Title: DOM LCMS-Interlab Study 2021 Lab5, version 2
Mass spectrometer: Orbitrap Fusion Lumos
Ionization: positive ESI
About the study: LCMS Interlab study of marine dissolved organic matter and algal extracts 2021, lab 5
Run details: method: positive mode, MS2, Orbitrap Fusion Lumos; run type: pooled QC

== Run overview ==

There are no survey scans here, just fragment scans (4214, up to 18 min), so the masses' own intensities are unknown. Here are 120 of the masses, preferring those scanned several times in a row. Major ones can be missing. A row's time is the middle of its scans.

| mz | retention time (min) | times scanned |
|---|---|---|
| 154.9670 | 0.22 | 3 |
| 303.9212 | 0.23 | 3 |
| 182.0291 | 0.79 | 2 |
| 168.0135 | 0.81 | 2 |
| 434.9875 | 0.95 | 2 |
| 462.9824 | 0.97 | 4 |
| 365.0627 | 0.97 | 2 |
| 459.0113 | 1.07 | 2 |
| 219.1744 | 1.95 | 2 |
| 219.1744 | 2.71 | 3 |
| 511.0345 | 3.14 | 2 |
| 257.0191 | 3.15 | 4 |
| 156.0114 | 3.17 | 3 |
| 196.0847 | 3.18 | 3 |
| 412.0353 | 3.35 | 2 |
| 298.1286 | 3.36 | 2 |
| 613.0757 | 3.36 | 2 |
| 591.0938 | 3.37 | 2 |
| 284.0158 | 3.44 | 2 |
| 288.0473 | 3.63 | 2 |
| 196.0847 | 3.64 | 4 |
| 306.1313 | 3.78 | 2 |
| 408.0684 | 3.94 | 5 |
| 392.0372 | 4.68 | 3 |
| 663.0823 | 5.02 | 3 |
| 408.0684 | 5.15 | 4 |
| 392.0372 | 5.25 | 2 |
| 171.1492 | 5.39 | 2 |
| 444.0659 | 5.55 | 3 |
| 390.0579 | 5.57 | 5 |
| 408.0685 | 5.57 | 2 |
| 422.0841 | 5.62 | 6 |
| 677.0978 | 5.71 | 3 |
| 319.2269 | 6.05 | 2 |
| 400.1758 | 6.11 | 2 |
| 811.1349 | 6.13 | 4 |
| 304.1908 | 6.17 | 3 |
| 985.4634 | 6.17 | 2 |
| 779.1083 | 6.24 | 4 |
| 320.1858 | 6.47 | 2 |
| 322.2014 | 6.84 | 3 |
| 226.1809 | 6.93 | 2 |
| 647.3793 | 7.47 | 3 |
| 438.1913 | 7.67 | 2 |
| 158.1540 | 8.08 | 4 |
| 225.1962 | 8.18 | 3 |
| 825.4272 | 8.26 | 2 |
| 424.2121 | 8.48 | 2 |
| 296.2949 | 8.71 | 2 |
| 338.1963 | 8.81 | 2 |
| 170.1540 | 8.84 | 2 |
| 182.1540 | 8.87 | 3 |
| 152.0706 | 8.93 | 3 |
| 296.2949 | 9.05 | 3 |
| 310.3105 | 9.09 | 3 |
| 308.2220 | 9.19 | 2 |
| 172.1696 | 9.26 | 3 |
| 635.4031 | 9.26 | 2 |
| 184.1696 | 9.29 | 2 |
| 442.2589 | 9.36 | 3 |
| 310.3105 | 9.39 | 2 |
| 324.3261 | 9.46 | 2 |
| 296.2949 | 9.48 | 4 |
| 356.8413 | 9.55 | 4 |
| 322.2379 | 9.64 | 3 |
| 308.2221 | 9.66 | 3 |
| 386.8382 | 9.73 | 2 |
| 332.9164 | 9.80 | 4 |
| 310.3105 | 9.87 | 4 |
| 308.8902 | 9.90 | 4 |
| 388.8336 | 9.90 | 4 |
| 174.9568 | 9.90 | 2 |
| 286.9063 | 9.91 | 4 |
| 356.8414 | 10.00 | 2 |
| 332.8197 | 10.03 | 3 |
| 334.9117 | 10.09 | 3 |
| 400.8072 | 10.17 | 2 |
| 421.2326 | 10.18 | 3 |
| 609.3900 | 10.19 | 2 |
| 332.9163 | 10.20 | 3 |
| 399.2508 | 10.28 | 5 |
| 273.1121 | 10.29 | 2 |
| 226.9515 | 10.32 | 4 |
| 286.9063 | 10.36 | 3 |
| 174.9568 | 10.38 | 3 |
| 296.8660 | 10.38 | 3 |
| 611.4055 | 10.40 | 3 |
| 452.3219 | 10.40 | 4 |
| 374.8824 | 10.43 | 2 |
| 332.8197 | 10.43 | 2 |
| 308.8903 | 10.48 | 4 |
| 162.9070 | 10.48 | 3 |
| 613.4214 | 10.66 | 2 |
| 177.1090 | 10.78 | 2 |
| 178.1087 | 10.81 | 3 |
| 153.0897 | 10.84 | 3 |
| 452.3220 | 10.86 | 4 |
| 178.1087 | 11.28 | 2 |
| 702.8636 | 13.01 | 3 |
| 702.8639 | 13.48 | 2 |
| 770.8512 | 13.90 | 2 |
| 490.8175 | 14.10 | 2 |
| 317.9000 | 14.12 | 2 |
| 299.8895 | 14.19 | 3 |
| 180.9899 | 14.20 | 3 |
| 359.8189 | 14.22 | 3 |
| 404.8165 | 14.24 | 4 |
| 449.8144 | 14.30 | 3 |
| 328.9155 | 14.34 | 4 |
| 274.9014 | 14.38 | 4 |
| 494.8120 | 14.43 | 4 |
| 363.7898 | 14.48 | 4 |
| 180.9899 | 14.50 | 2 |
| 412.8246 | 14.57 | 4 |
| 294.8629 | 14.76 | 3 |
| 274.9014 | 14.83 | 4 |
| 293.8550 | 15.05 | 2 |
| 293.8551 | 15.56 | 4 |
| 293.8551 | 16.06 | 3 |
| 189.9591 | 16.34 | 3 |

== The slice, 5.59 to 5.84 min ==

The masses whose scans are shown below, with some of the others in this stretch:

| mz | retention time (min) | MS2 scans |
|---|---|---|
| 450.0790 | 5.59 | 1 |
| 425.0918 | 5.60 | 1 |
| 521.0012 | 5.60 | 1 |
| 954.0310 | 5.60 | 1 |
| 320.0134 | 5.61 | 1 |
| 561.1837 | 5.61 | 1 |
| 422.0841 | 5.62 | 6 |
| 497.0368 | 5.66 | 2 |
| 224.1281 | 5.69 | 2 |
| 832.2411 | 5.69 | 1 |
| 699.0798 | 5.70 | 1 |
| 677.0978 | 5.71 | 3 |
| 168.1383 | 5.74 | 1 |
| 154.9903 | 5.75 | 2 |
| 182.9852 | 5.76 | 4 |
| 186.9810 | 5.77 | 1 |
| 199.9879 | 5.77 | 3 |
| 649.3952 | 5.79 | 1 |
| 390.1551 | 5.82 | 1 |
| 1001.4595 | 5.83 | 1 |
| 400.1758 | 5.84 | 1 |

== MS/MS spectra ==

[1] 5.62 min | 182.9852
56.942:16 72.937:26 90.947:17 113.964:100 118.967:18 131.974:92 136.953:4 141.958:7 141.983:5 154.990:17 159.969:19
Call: Likely inorganic or metal-containing ion.

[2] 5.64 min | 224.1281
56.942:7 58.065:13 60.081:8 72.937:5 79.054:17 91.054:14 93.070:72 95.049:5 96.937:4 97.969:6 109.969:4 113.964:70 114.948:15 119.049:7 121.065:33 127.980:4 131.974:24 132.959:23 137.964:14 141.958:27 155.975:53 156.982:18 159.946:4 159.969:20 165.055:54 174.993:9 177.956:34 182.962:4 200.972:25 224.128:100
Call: Best ion formula, uncertain: C12H18NO3+. Some main peaks are unassigned, so the spectrum may be mixed.

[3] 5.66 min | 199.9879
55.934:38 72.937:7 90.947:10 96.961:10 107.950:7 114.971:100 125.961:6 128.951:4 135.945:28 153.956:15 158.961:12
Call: Likely inorganic or metal-containing ion.

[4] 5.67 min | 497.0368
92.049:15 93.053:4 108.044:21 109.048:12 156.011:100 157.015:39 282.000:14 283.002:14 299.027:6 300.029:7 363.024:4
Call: Likely formula C17H16N6O6S3 ([M+H]+, ion C17H17N6O6S3+). Class: Benzene and substituted derivatives. This scan alone may not settle the call.
Peaks:
92.049 C6H6N+
108.044 C6H6NO+
156.011 C6H6NO2S+
282.000 C10H8N3O3S2+
299.027 C10H11N4O3S2+

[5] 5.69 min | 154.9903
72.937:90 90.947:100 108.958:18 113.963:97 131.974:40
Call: Likely inorganic or metal-containing ion.

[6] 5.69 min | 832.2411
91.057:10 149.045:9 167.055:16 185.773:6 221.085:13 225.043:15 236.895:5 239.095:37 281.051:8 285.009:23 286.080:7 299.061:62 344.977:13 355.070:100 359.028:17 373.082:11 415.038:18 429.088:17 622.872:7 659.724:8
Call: Likely siloxane background ion.

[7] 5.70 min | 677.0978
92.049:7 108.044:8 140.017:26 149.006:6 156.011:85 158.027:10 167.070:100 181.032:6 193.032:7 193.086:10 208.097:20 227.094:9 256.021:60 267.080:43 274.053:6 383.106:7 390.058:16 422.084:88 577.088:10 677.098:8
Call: Small ions: 167.070 C9H11O3+, 108.044 C6H6NO+, 92.049 C6H6N+.

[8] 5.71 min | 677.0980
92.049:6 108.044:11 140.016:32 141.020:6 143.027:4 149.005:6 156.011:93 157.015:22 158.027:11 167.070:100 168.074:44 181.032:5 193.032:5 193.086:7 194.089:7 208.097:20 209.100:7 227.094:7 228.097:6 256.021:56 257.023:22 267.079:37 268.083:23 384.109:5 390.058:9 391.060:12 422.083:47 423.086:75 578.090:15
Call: Small ions: 167.070 C9H11O3+, 108.044 C6H6NO+, 92.049 C6H6N+.

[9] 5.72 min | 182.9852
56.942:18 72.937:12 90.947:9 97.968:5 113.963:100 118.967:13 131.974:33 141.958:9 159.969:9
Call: Likely inorganic or metal-containing ion.

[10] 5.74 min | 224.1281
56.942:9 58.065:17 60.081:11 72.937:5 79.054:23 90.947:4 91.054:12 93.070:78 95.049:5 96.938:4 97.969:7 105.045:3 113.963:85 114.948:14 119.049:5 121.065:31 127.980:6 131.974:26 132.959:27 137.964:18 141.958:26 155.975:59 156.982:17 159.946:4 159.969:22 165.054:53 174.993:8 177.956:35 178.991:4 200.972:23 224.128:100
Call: Best ion formula, uncertain: C12H18NO3+. Some main peaks are unassigned, so the spectrum may be mixed.

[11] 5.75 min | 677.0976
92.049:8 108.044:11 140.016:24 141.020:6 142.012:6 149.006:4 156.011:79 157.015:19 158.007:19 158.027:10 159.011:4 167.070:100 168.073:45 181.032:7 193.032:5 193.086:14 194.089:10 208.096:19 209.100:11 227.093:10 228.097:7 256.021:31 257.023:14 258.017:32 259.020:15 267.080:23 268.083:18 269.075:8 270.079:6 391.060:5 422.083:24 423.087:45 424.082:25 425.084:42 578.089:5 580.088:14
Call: Small ions: 167.070 C9H11O3+, 108.044 C6H6NO+, 92.049 C6H6N+.

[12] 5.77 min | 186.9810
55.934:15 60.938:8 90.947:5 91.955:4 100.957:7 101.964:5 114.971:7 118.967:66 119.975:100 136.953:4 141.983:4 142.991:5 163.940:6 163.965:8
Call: Likely inorganic or metal-containing ion.

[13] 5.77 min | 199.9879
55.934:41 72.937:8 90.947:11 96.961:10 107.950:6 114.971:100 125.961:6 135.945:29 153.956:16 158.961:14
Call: Likely inorganic or metal-containing ion.

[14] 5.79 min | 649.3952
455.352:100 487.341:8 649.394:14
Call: Likely formula C36H56O10 ([M+H]+, ion C36H57O10+).
Peaks:
455.352 C30H47O3+
487.341 C30H47O5+
649.394 precursor

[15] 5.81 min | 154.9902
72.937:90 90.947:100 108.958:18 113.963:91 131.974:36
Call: Likely inorganic or metal-containing ion.

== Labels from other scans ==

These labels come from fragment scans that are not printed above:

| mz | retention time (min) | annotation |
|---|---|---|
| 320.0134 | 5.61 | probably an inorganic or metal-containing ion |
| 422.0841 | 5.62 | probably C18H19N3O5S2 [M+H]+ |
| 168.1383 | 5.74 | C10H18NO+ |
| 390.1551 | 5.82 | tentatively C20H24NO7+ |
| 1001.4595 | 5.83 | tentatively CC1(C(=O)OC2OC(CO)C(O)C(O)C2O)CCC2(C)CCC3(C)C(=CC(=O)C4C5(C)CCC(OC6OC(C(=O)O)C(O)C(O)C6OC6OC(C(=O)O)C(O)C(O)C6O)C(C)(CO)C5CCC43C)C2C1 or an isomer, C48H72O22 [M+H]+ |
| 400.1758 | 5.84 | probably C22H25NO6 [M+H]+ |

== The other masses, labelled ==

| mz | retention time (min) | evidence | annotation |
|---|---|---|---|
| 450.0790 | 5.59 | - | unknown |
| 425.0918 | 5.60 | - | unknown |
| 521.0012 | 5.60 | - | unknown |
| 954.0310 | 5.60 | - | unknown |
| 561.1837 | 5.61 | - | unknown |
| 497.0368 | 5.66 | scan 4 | probably C17H16N6O6S3 [M+H]+ |
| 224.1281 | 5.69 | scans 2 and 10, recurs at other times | tentatively C12H18NO3+ (the spectrum may be mixed) (perhaps background, or a peak's tail) |
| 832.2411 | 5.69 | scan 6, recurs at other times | probably a siloxane background ion (perhaps background, or a peak's tail) |
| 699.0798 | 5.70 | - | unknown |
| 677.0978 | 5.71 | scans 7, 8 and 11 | unknown |
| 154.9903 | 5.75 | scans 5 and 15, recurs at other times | probably an inorganic or metal-containing ion (perhaps background, or a peak's tail) |
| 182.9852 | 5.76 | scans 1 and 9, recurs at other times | probably an inorganic or metal-containing ion (perhaps background, or a peak's tail) |
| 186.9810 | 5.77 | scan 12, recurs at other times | probably an inorganic or metal-containing ion (perhaps background, or a peak's tail) |
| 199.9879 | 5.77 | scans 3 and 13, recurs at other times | probably an inorganic or metal-containing ion (perhaps background, or a peak's tail) |
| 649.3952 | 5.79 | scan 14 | probably C36H56O10 [M+H]+ |